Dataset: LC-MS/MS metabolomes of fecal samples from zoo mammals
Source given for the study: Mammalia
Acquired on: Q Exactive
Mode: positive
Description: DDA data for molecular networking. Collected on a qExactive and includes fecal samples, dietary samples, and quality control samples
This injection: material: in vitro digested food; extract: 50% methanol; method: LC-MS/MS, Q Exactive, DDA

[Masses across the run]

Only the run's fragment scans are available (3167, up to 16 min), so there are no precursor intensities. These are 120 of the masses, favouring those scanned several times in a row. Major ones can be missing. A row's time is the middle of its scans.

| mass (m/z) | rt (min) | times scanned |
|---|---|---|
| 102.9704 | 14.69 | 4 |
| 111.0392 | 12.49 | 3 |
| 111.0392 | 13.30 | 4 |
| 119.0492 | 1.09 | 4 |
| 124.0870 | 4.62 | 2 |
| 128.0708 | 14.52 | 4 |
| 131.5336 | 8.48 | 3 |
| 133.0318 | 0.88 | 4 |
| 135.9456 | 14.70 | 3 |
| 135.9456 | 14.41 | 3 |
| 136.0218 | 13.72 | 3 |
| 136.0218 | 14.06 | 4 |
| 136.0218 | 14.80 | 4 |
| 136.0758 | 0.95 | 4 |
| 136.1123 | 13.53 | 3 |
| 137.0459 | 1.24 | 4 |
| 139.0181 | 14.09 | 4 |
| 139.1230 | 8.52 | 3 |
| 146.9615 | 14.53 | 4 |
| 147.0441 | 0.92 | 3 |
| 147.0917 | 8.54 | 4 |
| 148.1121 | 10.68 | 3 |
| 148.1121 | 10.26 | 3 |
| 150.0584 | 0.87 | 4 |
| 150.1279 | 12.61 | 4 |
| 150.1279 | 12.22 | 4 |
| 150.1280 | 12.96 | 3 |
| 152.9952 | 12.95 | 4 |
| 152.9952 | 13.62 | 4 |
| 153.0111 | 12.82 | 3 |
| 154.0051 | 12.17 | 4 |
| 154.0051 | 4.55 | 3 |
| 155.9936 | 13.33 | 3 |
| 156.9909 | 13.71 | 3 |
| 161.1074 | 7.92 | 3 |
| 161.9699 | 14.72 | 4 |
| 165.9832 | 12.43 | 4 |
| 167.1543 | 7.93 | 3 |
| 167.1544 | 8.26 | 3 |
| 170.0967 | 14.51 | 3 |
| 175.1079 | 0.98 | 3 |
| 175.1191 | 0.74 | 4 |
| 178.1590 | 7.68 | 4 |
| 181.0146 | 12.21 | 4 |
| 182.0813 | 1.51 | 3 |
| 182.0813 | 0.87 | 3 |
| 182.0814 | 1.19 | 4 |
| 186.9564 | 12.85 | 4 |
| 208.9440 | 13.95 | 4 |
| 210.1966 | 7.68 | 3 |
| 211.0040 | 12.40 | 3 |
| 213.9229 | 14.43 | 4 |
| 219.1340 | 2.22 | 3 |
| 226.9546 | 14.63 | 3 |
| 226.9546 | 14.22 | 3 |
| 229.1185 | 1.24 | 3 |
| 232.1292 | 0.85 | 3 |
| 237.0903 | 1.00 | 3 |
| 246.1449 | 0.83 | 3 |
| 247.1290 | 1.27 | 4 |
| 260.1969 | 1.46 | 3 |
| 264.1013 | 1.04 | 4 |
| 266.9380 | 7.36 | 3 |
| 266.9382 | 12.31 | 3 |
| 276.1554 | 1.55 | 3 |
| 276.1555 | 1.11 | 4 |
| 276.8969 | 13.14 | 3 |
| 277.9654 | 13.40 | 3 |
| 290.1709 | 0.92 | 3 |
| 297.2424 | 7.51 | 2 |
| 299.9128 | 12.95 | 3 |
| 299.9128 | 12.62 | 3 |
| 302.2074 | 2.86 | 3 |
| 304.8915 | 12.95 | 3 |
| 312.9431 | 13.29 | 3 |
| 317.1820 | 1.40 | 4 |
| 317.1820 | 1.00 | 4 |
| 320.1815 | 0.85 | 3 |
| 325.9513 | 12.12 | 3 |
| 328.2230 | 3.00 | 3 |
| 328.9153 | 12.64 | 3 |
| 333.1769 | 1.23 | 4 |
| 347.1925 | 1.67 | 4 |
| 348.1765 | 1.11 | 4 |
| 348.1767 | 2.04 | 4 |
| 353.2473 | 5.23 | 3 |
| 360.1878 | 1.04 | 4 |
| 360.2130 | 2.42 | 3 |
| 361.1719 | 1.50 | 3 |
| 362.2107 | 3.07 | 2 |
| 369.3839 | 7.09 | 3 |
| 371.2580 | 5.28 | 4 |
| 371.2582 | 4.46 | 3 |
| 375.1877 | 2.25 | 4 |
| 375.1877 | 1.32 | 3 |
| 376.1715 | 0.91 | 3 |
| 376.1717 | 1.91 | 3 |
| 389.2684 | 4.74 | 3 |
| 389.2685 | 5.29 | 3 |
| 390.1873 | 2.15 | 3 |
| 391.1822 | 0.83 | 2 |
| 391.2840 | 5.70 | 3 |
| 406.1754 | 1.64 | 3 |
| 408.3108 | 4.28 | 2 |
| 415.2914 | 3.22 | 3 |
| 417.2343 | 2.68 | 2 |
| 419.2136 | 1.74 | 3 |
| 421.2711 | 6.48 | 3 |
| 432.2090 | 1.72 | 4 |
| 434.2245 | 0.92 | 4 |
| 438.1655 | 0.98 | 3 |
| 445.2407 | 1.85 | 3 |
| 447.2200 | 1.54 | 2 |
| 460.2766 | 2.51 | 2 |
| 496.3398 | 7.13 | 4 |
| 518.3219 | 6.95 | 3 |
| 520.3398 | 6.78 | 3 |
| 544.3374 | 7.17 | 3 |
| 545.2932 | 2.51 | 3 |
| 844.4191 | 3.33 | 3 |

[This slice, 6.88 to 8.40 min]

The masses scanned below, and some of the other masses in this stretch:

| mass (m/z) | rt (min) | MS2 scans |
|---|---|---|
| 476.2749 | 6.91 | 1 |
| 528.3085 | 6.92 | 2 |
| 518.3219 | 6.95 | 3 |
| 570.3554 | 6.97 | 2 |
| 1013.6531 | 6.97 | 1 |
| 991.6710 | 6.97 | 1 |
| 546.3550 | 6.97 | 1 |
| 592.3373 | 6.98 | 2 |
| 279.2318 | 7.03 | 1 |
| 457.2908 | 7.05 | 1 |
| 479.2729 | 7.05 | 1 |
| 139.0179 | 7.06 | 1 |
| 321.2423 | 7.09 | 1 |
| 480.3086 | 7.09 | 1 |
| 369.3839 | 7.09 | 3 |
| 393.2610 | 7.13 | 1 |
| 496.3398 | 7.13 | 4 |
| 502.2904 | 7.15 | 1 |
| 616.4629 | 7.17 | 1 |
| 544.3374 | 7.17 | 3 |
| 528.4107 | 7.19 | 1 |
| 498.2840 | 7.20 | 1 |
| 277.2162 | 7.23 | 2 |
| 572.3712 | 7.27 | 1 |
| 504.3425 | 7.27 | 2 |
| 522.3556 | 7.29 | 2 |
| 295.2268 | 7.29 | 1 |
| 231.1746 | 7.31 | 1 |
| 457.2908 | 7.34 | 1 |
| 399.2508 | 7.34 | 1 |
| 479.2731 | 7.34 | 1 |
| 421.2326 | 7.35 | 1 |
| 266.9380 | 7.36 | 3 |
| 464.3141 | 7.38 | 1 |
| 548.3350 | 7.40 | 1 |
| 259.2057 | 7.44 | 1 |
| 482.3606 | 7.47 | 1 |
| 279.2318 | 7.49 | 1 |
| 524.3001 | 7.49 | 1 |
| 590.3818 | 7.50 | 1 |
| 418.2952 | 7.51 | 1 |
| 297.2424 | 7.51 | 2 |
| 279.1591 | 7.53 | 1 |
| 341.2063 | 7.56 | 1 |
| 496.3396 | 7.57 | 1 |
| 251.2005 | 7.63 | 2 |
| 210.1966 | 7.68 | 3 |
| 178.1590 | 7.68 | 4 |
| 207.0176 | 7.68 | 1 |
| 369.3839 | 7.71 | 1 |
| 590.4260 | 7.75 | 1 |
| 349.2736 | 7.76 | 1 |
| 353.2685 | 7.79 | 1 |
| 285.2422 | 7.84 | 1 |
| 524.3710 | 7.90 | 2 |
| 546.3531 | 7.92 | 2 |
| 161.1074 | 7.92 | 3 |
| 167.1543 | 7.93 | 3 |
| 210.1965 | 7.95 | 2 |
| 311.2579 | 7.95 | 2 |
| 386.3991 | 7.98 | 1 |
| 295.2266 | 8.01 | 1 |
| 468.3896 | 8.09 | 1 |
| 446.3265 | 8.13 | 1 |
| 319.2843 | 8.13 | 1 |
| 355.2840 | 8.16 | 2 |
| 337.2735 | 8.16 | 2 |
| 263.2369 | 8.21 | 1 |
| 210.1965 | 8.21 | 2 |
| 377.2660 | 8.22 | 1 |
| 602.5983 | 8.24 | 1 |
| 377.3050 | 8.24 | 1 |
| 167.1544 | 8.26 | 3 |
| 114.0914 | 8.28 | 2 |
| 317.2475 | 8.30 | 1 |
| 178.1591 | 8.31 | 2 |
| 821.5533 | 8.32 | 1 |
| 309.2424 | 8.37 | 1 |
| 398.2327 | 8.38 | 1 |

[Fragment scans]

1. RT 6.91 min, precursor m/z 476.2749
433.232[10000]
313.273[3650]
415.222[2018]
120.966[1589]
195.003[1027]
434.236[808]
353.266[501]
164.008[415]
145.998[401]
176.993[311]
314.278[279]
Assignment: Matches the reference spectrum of LPE 16:0: C21H44NO7P, ion [M+Na]+. Belongs to lysophosphatidylethanolamine.
Fragment ions:
- 145.998 = C2H6NNaO3P+
- 164.008 = C2H8NNaO4P+
- 176.993 = C3H7NaO5P+
- 195.003 = C3H9NaO6P+
- 313.273 = C19H37O3+
- 353.266 = C19H38NaO4+
- 415.222 = C19H37NaO6P+ (loss of C2H7NO)
- 433.232 = C19H39NaO7P+ (loss of C2H5N)

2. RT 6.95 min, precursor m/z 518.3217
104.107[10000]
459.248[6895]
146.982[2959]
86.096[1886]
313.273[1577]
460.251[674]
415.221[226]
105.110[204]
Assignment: C24H50NO7P, seen as [M+Na]+: LPC 16:0. Class: lysophosphatidylcholine.
Fragment ions:
- 86.096 = C5H12N+
- 104.107 = C5H14NO+
- 146.982 = C2H5NaO4P+
- 313.273 = C19H37O3+
- 415.221 = C19H37NaO6P+
- 459.248 = C21H41NaO7P+ (loss of C3H9N)

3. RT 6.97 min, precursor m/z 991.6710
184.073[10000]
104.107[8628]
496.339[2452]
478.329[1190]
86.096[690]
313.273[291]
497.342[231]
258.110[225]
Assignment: Appears at about the same time as scan 2, and together they fit one molecule, C24H50NO7P, as [M+Na]+ there and [2M+H]+ here. That would make the ion C48H101N2O14P2+.
Fragment ions:
- 86.096 = C5H12N+
- 104.107 = C5H14NO+
- 184.073 = C5H15NO4P+
- 478.329 = C24H49NO6P+
- 496.339 = C24H51NO7P+

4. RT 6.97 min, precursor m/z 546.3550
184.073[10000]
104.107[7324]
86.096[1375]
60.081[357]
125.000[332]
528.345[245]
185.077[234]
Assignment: Level 3: LPC 20:3 | C28H52NO7P | [M+H]+.
Fragment ions:
- 86.096 = C5H12N+
- 104.107 = C5H14NO+
- 184.073 = C5H15NO4P+

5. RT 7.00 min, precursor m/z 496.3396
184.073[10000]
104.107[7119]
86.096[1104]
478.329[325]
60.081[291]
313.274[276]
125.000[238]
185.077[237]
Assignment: [M+H]+ of LPC 16:0, C24H50NO7P (rule-based lipid annotation).
Fragment ions:
- 86.096 = C5H12N+
- 104.107 = C5H14NO+
- 184.073 = C5H15NO4P+

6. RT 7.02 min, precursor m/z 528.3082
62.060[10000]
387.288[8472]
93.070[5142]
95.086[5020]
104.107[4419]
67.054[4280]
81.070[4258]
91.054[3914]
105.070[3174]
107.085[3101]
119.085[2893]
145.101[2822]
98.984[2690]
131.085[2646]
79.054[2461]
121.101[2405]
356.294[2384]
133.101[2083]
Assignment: Fragments are those of a lysophosphatidylethanolamine. Mass fits LPE 22:5, C27H46NO7P, as [M+H]+.
Fragment ions:
- 62.060 = C2H8NO+
- 67.054 = C5H7+
- 79.054 = C6H7+
- 81.070 = C6H9+
- 91.054 = C7H7+
- 93.070 = C7H9+
- 95.086 = C7H11+
- 98.984 = H4O4P+
- 105.070 = C8H9+
- 107.085 = C8H11+
- 119.085 = C9H11+
- 121.101 = C9H13+
- 131.085 = C10H11+
- 133.101 = C10H13+
- 145.101 = C11H13+
- 356.294 = C24H38NO+
- 387.288 = C25H39O3+

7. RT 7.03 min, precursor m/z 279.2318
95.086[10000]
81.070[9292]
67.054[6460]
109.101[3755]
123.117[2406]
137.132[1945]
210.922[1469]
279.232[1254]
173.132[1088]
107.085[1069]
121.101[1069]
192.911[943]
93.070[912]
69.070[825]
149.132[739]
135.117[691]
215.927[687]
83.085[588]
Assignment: Ion formula C18H31O2+; adduct and structure open. (p = 1.00). Likely class: Fatty Acyls. Possibly formed in the source.
Fragment ions:
- 67.054 = C5H7+
- 69.070 = C5H9+
- 81.070 = C6H9+
- 83.085 = C6H11+
- 93.070 = C7H9+
- 95.086 = C7H11+
- 107.085 = C8H11+
- 109.101 = C8H13+
- 121.101 = C9H13+
- 123.117 = C9H15+
- 135.117 = C10H15+
- 137.132 = C10H17+
- 149.132 = C11H17+
- 279.232 = precursor

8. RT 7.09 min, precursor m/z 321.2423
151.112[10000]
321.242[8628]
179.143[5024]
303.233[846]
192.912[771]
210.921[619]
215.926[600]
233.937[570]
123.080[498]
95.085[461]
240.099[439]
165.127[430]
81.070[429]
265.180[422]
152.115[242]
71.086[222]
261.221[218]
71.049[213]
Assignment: Ion formula C20H33O3+; adduct and structure open. (p = 1.00).
Fragment ions:
- 81.070 = C6H9+
- 95.085 = C7H11+
- 123.080 = C8H11O+
- 151.112 = C10H15O+
- 165.127 = C11H17O+
- 179.143 = C12H19O+
- 265.180 = C16H25O3+ (loss of C4H8)
- 303.233 = C20H31O2+ (loss of H2O)
- 321.242 = precursor

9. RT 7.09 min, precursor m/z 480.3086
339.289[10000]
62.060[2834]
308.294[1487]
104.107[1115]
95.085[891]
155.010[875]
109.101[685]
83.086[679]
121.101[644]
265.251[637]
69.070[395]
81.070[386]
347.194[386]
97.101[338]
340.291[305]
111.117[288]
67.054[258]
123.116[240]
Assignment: Lipid: LPE 18:1 (C23H46NO7P, [M+H]+).
Fragment ions:
- 62.060 = C2H8NO+
- 83.086 = C6H11+
- 95.085 = C7H11+
- 109.101 = C8H13+
- 121.101 = C9H13+
- 155.010 = C3H8O5P+
- 308.294 = C20H38NO+
- 339.289 = C21H39O3+

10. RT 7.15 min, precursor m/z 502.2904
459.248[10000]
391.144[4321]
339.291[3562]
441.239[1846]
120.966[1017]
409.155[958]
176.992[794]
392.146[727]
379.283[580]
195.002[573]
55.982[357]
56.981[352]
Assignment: Appears at about the same time as scan 9, and the two masses fit one molecule, C23H46NO7P, as [M+H]+ there and [M+Na]+ here. That would make the ion C23H46NNaO7P+.
Fragment ions:
- 176.992 = C3H7NaO5P+
- 195.002 = C3H9NaO6P+
- 379.283 = C21H40NaO4+
- 441.239 = C21H39NaO6P+ (loss of C2H7NO)
- 459.248 = C21H41NaO7P+ (loss of C2H5N)

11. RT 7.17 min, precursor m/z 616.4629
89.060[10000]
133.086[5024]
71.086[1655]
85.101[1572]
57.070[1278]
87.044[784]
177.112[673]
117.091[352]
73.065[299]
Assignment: Likely formula C30H62O11 ([M+NH4]+, ion C30H66NO11+). (p = 0.99). Likely class: Organooxygen compounds.
Possible structures for C30H62O11 [M+NH4]+ (probability):
- CCCCCCCCCCOCCOCCOCCOCCOCCOCCOCCOCCOCCOCCO: 0.46
- something else: 0.54
Fragment ions:
- 57.070 = C4H9+
- 71.086 = C5H11+
- 85.101 = C6H13+
- 87.044 = C4H7O2+
- 89.060 = C4H9O2+
- 133.086 = C6H13O3+
- 177.112 = C8H17O4+

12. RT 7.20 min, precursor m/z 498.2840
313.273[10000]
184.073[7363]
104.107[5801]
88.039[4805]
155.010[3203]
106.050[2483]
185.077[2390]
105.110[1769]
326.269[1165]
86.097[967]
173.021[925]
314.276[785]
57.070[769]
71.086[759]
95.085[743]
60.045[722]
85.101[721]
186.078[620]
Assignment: A weak lead: LPS 16:0, C22H44NO9P, [M+H]+. (p = 0.55).
Fragment ions:
- 57.070 = C4H9+
- 60.045 = C2H6NO+
- 71.086 = C5H11+
- 85.101 = C6H13+
- 86.097 = C5H12N+
- 88.039 = C3H6NO2+
- 95.085 = C7H11+
- 104.107 = C5H14NO+
- 106.050 = C3H8NO3+
- 155.010 = C3H8O5P+
- 173.021 = C3H10O6P+
- 184.073 = C5H15NO4P+
- 313.273 = C19H37O3+
- 326.269 = C19H36NO3+

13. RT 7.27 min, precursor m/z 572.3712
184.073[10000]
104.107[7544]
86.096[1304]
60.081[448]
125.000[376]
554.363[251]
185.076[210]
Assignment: Lipid: LPC 22:4 (C30H54NO7P, [M+H]+). The chain is known only by its carbons and double bonds.
Fragment ions:
- 60.081 = C3H10N+
- 86.096 = C5H12N+
- 104.107 = C5H14NO+
- 184.073 = C5H15NO4P+

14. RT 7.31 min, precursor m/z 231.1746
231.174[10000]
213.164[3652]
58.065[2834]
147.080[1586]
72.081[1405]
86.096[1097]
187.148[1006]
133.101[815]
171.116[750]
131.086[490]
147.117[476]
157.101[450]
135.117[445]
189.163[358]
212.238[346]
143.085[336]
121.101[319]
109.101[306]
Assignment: Losses from the precursor: H2O to 213.164. Fragments with one fitting formula: 157.101 C12H13+, 147.117 C11H15+, 143.085 C11H11+, 135.117 C10H15+, 133.101 C10H13+, 131.086 C10H11+, 121.101 C9H13+.

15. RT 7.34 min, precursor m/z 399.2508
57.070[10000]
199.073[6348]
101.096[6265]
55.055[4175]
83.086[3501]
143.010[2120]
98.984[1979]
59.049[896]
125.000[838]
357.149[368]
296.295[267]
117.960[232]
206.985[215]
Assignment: Level 2: Tri(butoxyethyl)phosphate | C18H39O7P | [M+H]+ | CCCCOCCOP(=O)(OCCOCCCC)OCCOCCCC. Belongs to Organic phosphoric acids and derivatives.
Fragment ions:
- 55.055 = C4H7+
- 57.070 = C4H9+ (*CCCC)
- 59.049 = C3H7O+
- 83.086 = C6H11+
- 98.984 = H4O4P+
- 101.096 = C6H13O+ (*CCOCCCC)
- 125.000 = C2H6O4P+
- 143.010 = C2H8O5P+
- 199.073 = C6H16O5P+

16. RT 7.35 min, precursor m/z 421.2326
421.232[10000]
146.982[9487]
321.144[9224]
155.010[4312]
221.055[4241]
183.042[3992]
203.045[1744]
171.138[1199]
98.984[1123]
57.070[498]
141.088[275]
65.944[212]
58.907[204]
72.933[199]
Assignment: Elutes with scan 15, and together they fit one molecule, C18H39O7P, as [M+H]+ there and [M+Na]+ here. Tentative: Tri(butoxyethyl)phosphate (C18H39O7P, [M+Na]+), CCCCOCCOP(=O)(OCCOCCCC)OCCOCCCC, or a close isomer. Class: Organic acids and derivatives / Organic phosphoric acids and derivatives.
Fragment ions:
- 141.088 = C6H14NaO2+
- 146.982 = C2H5NaO4P+
- 203.045 = C6H13NaO4P+
- 221.055 = C6H15NaO5P+
- 321.144 = C12H27NaO6P+
- 421.232 = precursor

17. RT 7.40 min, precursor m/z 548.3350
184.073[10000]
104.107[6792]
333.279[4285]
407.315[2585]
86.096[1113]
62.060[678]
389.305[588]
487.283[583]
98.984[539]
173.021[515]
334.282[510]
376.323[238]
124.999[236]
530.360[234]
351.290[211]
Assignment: Ion formula C27H51NO8P+; adduct and structure open. (p = 0.99). Likely class: Glycerophospholipids.
Fragment ions:
- 62.060 = C2H8NO+
- 86.096 = C5H12N+
- 98.984 = H4O4P+
- 104.107 = C5H14NO+
- 173.021 = C3H10O6P+
- 184.073 = C5H15NO4P+
- 333.279 = C22H37O2+
- 389.305 = C25H41O3+
- 407.315 = C25H43O4+

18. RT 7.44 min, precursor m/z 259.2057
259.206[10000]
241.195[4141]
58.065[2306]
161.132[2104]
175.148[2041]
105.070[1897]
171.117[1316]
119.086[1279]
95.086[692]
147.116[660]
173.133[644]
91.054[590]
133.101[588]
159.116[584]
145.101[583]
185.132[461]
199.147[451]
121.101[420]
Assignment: Ion formula C18H27O+; adduct and structure open. (p = 1.00).
Fragment ions:
- 91.054 = C7H7+
- 95.086 = C7H11+
- 105.070 = C8H9+
- 119.086 = C9H11+
- 121.101 = C9H13+
- 133.101 = C10H13+
- 145.101 = C11H13+
- 147.116 = C11H15+
- 159.116 = C12H15+
- 161.132 = C12H17+ (loss of C6H10O)
- 171.117 = C13H15+ (loss of C5H12O)
- 173.133 = C13H17+ (loss of C5H10O)
- 175.148 = C13H19+ (loss of C5H8O)
- 185.132 = C14H17+ (loss of C4H10O)
- 241.195 = C18H25+ (loss of H2O)
- 259.206 = precursor

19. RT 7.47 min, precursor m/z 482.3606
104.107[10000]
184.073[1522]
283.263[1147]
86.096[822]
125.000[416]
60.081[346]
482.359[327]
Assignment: Lipid LPC O-16:0 (C24H52NO6P, [M+H]+), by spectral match. Class: ether lysophosphatidylcholine.
Fragment ions:
- 60.081 = C3H10N+
- 86.096 = C5H12N+
- 104.107 = C5H14NO+
- 125.000 = C2H6O4P+
- 184.073 = C5H15NO4P+
- 482.359 = precursor

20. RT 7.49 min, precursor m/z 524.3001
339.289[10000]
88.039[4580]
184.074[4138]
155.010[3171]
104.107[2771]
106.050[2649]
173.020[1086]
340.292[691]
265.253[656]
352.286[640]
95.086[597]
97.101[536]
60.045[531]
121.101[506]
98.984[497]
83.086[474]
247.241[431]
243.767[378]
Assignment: Probably LPS 18:1, C24H46NO9P, as [M+H]+. (p = 0.89).
Fragment ions:
- 60.045 = C2H6NO+
- 83.086 = C6H11+
- 88.039 = C3H6NO2+
- 95.086 = C7H11+
- 97.101 = C7H13+
- 98.984 = H4O4P+
- 104.107 = C5H14NO+
- 106.050 = C3H8NO3+
- 121.101 = C9H13+
- 155.010 = C3H8O5P+
- 173.020 = C3H10O6P+
- 184.074 = C5H15NO4P+
- 247.241 = C18H31+
- 265.253 = C18H33O+
- 339.289 = C21H39O3+
- 352.286 = C21H38NO3+

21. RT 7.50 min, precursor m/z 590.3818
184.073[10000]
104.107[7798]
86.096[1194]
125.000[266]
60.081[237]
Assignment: Ion formula C30H57NO8P+; adduct and structure open. (p = 1.00). Likely class: Glycerophospholipids.
Fragment ions:
- 86.096 = C5H12N+
- 104.107 = C5H14NO+
- 184.073 = C5H15NO4P+

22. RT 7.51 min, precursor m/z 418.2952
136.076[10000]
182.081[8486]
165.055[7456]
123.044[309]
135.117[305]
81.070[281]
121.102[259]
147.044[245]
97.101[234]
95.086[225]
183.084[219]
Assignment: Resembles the [M+H]+ spectrum of FA 12:1 amide of tyrosine (m/z 362.2326); the precursor differs by +C4H8. That gives C25H39NO4 ([M+H]+). Likely change: C4H8 more (longer chain).
Fragment ions:
- 81.070 = C6H9+
- 95.086 = C7H11+
- 97.101 = C7H13+
- 121.102 = C9H13+
- 123.044 = C7H7O2+
- 135.117 = C10H15+
- 136.076 = C8H10NO+
- 147.044 = C9H7O2+
- 165.055 = C9H9O3+
- 182.081 = C9H12NO3+

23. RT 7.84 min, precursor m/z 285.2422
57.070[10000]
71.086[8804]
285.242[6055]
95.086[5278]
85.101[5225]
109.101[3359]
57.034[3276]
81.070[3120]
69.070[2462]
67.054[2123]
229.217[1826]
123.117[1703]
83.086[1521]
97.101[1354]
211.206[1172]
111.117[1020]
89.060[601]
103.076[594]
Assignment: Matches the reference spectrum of MG 14:0: C17H34O4, ion [M+H-H2O]+. Compound class: monoacylglycerol.
Fragment ions:
- 57.034 = C3H5O+
- 57.070 = C4H9+
- 67.054 = C5H7+
- 69.070 = C5H9+
- 71.086 = C5H11+
- 81.070 = C6H9+
- 83.086 = C6H11+
- 85.101 = C6H13+
- 95.086 = C7H11+
- 97.101 = C7H13+
- 103.076 = C5H11O2+
- 109.101 = C8H13+
- 111.117 = C8H15+
- 123.117 = C9H15+
- 211.206 = C14H27O+ (loss of C3H6O2)
- 229.217 = C14H29O2+ (loss of C3H4O)
- 285.242 = precursor

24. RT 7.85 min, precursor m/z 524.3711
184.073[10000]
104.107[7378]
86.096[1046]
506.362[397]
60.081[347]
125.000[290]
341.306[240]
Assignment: Lipid: LPC 18:0 (C26H54NO7P, [M+H]+).
Fragment ions:
- 86.096 = C5H12N+
- 104.107 = C5H14NO+
- 184.073 = C5H15NO4P+

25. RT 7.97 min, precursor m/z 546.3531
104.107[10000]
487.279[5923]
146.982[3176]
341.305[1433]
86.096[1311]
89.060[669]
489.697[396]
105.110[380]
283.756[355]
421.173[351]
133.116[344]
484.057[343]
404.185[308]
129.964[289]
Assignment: Elutes with scan 24, and the two masses fit one molecule, C26H54NO7P, as [M+H]+ there and [M+Na]+ here. LPC 18:0, C26H54NO7P, [M+Na]+ (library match). Compound class: lysophosphatidylcholine.
Fragment ions:
- 86.096 = C5H12N+
- 104.107 = C5H14NO+
- 146.982 = C2H5NaO4P+
- 341.305 = C21H41O3+
- 487.279 = C23H45NaO7P+ (loss of C3H9N)

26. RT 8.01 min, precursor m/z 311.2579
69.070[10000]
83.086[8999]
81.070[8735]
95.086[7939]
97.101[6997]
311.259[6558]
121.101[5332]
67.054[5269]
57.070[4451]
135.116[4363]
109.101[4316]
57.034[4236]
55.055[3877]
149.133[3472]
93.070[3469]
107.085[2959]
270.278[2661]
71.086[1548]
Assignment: Likely formula C19H36O4 ([M+H-H2O]+, ion C19H35O3+). (p = 0.88). Likely class: Glycerolipids.
Fragment ions:
- 55.055 = C4H7+
- 57.034 = C3H5O+
- 57.070 = C4H9+
- 67.054 = C5H7+
- 69.070 = C5H9+
- 71.086 = C5H11+
- 81.070 = C6H9+
- 83.086 = C6H11+
- 93.070 = C7H9+
- 95.086 = C7H11+
- 97.101 = C7H13+
- 107.085 = C8H11+
- 109.101 = C8H13+
- 121.101 = C9H13+
- 135.116 = C10H15+
- 149.133 = C11H17+
- 311.259 = precursor

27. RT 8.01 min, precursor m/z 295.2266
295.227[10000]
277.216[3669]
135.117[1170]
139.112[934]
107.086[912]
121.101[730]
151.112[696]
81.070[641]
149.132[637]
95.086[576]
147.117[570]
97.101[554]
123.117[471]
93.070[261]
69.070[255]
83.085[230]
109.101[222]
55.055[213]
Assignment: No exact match. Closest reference: FA 18:2;O3 ([M+H-2H2O]+ 293.2111), shifted by +2.0157 (+H2). That gives C18H31O3+. The formula is firmer than the structure.
Fragment ions:
- 55.055 = C4H7+
- 69.070 = C5H9+
- 81.070 = C6H9+
- 83.085 = C6H11+
- 93.070 = C7H9+
- 95.086 = C7H11+
- 97.101 = C7H13+
- 107.086 = C8H11+
- 109.101 = C8H13+
- 121.101 = C9H13+
- 123.117 = C9H15+
- 135.117 = C10H15+
- 139.112 = C9H15O+
- 147.117 = C11H15+
- 149.132 = C11H17+
- 151.112 = C10H15O+
- 277.216 = C18H29O2+ (loss of H2O)
- 295.227 = precursor

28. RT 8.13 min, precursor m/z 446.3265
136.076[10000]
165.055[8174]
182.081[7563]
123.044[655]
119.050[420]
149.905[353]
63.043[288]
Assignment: Ion formula C27H44NO4+; adduct and structure open. (p = 1.00). Likely class: Carboxylic acids and derivatives.
Fragment ions:
- 119.050 = C8H7O+
- 123.044 = C7H7O2+
- 136.076 = C8H10NO+
- 165.055 = C9H9O3+
- 182.081 = C9H12NO3+

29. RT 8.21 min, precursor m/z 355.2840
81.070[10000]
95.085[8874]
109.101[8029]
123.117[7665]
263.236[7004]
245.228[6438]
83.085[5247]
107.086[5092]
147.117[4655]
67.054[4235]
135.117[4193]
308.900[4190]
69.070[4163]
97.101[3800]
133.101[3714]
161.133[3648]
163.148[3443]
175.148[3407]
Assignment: Best ion formula, uncertain: C21H39O4+. This ion alone may not settle the call. (p = 0.86).
Fragment ions:
- 67.054 = C5H7+
- 69.070 = C5H9+
- 81.070 = C6H9+
- 83.085 = C6H11+
- 95.085 = C7H11+
- 97.101 = C7H13+
- 107.086 = C8H11+
- 109.101 = C8H13+
- 123.117 = C9H15+
- 133.101 = C10H13+
- 135.117 = C10H15+
- 147.117 = C11H15+
- 161.133 = C12H17+
- 163.148 = C12H19+
- 175.148 = C13H19+
- 263.236 = C18H31O+ (loss of C3H8O3)

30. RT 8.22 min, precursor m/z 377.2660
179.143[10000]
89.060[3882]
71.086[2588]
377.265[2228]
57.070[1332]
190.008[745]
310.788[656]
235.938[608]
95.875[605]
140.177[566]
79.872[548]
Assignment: Probably MG 18:2, C21H38O4, as [M+Na]+. This ion alone may not settle the call. (p = 0.76).
Fragment ions:
- 57.070 = C4H9+
- 71.086 = C5H11+
- 179.143 = C12H19O+
- 377.265 = precursor

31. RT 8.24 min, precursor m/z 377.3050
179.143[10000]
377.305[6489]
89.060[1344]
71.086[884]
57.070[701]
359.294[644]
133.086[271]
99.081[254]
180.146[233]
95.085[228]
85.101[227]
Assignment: Ion formula C24H41O3+; adduct and structure open. (p = 0.99).
Fragment ions:
- 57.070 = C4H9+
- 71.086 = C5H11+
- 179.143 = C12H19O+
- 359.294 = C24H39O2+ (loss of H2O)
- 377.305 = precursor

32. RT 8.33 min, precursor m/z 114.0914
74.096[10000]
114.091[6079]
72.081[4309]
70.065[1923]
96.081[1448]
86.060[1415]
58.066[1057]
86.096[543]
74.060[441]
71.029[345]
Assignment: Ion formula C6H12NO+; adduct and structure open. (p = 0.98).
Fragment ions:
- 58.066 = C3H8N+ (loss of C3H4O)
- 70.065 = C4H8N+ (loss of C2H4O)
- 72.081 = C4H10N+ (loss of C2H2O)
- 74.060 = C3H8NO+ (loss of C3H4)
- 86.060 = C4H8NO+ (loss of C2H4)
- 86.096 = C5H12N+ (loss of CO)
- 96.081 = C6H10N+ (loss of H2O)
- 114.091 = precursor

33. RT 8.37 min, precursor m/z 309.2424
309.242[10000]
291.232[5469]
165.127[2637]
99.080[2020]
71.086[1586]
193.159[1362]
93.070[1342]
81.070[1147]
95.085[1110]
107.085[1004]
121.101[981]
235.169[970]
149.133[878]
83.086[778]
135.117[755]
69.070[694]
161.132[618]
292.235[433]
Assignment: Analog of FA 18:3;O; mass difference +14.0157, +CH2. Ion C19H33O3+, neutral C19H32O3. Most simply one more CH2 (methylated form or homolog), position undetermined. Treat the relationship as a lead only.
Fragment ions:
- 69.070 = C5H9+
- 71.086 = C5H11+
- 81.070 = C6H9+
- 83.086 = C6H11+
- 93.070 = C7H9+
- 95.085 = C7H11+
- 99.080 = C6H11O+
- 107.085 = C8H11+
- 121.101 = C9H13+
- 135.117 = C10H15+
- 149.133 = C11H17+
- 161.132 = C12H17+
- 165.127 = C11H17O+
- 193.159 = C13H21O+
- 235.169 = C15H23O2+ (loss of C4H10O)
- 291.232 = C19H31O2+ (loss of H2O)
- 309.242 = precursor

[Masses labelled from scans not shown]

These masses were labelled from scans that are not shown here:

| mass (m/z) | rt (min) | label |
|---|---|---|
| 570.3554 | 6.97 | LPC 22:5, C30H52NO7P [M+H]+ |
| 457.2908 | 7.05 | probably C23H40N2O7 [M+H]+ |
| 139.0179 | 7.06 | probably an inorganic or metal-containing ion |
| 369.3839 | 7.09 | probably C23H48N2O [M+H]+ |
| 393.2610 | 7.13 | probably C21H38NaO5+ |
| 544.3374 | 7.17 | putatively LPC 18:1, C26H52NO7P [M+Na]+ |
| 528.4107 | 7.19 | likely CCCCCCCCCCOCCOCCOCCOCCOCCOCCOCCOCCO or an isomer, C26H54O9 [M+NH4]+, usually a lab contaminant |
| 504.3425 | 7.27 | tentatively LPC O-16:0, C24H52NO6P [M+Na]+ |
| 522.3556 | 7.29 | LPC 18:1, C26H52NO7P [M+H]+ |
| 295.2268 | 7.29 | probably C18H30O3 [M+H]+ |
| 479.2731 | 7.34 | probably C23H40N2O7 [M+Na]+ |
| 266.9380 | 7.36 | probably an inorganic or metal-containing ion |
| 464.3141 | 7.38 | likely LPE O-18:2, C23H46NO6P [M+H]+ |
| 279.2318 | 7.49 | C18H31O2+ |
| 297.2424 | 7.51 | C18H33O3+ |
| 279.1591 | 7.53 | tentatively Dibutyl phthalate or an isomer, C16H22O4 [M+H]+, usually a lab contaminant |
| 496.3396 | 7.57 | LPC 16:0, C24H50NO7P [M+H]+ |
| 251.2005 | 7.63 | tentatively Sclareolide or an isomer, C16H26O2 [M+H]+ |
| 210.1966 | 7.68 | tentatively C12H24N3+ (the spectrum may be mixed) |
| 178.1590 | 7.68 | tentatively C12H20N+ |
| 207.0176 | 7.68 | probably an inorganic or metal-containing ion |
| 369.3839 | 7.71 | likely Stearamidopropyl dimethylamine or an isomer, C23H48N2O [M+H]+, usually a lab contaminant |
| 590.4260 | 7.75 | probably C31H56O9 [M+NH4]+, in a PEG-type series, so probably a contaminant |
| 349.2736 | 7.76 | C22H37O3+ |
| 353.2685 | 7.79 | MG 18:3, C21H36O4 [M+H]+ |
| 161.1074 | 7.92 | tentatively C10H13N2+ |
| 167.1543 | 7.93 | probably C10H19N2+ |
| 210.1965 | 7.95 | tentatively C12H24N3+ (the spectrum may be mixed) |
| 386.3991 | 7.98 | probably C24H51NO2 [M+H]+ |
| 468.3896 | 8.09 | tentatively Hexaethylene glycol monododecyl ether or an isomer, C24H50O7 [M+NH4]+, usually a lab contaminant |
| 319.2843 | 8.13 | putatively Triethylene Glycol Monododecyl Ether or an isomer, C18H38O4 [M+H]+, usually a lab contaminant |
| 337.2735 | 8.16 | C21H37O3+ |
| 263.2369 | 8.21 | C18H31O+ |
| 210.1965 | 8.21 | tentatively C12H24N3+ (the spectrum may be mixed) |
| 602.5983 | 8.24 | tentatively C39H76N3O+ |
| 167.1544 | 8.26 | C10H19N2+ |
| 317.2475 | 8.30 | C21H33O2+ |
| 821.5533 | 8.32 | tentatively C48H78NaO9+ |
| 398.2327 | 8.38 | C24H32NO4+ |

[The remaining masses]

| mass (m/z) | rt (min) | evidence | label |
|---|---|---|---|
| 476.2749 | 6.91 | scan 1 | putatively LPE 16:0, C21H44NO7P [M+Na]+ |
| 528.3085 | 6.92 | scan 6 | LPE 22:5, C27H46NO7P [M+H]+ |
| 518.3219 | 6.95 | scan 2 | putatively LPC 16:0, C24H50NO7P [M+Na]+ |
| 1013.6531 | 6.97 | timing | probably [2M+Na]+ of the molecule that gives 518.3219 (putatively LPC 16:0) |
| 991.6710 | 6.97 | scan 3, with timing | probably [2M+H]+ of the molecule that gives 518.3219 (putatively LPC 16:0) |
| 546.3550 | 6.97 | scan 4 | LPC 20:3, C28H52NO7P [M+H]+ |
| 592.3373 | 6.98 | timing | probably [M+Na]+ of the molecule that gives 570.3554 (LPC 22:5) |
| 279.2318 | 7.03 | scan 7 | C18H31O2+ |
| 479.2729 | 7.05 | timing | probably [M+Na]+ of the molecule that gives 457.2908 (C23H40N2O7) |
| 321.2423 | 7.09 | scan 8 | C20H33O3+ |
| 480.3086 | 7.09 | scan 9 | LPE 18:1, C23H46NO7P [M+H]+ |
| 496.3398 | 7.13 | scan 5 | LPC 16:0, C24H50NO7P [M+H]+ |
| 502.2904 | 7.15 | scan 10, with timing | probably [M+Na]+ of the molecule that gives 480.3086 (LPE 18:1) |
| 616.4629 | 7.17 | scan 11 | probably C30H62O11 [M+NH4]+ |
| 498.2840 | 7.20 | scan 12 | tentatively LPS 16:0, C22H44NO9P [M+H]+ |
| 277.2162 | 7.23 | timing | probably [M+H-H2O]+ of the molecule that gives 295.2268 (C18H30O3) |
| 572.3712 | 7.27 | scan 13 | LPC 22:4, C30H54NO7P [M+H]+ |
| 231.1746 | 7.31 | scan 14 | unassigned |
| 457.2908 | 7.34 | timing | probably [M+H]+ of the molecule that gives 479.2731 (C23H40N2O7) |
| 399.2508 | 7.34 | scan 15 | putatively Tri(butoxyethyl)phosphate, C18H39O7P [M+H]+, usually a lab contaminant |
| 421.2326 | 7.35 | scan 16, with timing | probably [M+Na]+ of the molecule that gives 399.2508 (putatively Tri(butoxyethyl)phosphate), usually a lab contaminant |
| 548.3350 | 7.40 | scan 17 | C27H51NO8P+ |
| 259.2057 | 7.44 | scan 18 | C18H27O+ |
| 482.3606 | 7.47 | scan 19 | putatively LPC O-16:0, C24H52NO6P [M+H]+ |
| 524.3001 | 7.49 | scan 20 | likely LPS 18:1, C24H46NO9P [M+H]+ |
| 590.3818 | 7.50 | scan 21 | C30H57NO8P+ |
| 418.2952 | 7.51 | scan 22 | probably C25H39NO4 [M+H]+ |
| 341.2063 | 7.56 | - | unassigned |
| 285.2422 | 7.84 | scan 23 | putatively MG 14:0, C17H34O4 [M+H-H2O]+ |
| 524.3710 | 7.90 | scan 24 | LPC 18:0, C26H54NO7P [M+H]+ |
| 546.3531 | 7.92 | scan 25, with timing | probably [M+Na]+ of the molecule that gives 524.3710 (LPC 18:0) |
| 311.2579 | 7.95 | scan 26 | probably C19H36O4 [M+H-H2O]+ |
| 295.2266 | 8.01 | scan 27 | C18H31O3+ |
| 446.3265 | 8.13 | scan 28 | C27H44NO4+ |
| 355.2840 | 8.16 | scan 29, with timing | probably [M+H]+ of the molecule that gives 377.2660 (likely MG 18:2) |
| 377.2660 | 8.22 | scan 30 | likely MG 18:2, C21H38O4 [M+Na]+ |
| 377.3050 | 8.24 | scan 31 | C24H41O3+ |
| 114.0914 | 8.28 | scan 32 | C6H12NO+ |
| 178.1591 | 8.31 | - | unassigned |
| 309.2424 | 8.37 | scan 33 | C19H33O3+ |

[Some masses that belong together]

- At 6.95 min, 3 masses probably come from one molecule, putatively LPC 16:0 (C24H50NO7P): 518.3219 [M+Na]+, 991.6710 [2M+H]+ and 1013.6531 [2M+Na]+.
- At 6.97 min, 2 masses probably come from one molecule, LPC 22:5 (C30H52NO7P): 570.3554 [M+H]+ and 592.3373 [M+Na]+.
- At 7.05 min, 2 masses probably come from one molecule, C23H40N2O7: 457.2908 [M+H]+ and 479.2729 [M+Na]+.
- At 7.09 min, 2 masses probably come from one molecule, LPE 18:1 (C23H46NO7P): 480.3086 [M+H]+ and 502.2904 [M+Na]+.
- At 7.29 min, 2 masses probably come from one molecule, C18H30O3: 295.2268 [M+H]+ and 277.2162 [M+H-H2O]+.
- At 7.34 min, 2 masses probably come from one molecule, putatively Tri(butoxyethyl)phosphate (C18H39O7P), usually a lab contaminant: 399.2508 [M+H]+ and 421.2326 [M+Na]+.
- At 7.34 min, 2 masses probably come from one molecule, C23H40N2O7: 479.2731 [M+Na]+ and 457.2908 [M+H]+.
- At 7.90 min, 2 masses probably come from one molecule, LPC 18:0 (C26H54NO7P): 524.3710 [M+H]+ and 546.3531 [M+Na]+.
- At 8.22 min, 2 masses probably come from one molecule, likely MG 18:2 (C21H38O4): 377.2660 [M+Na]+ and 355.2840 [M+H]+.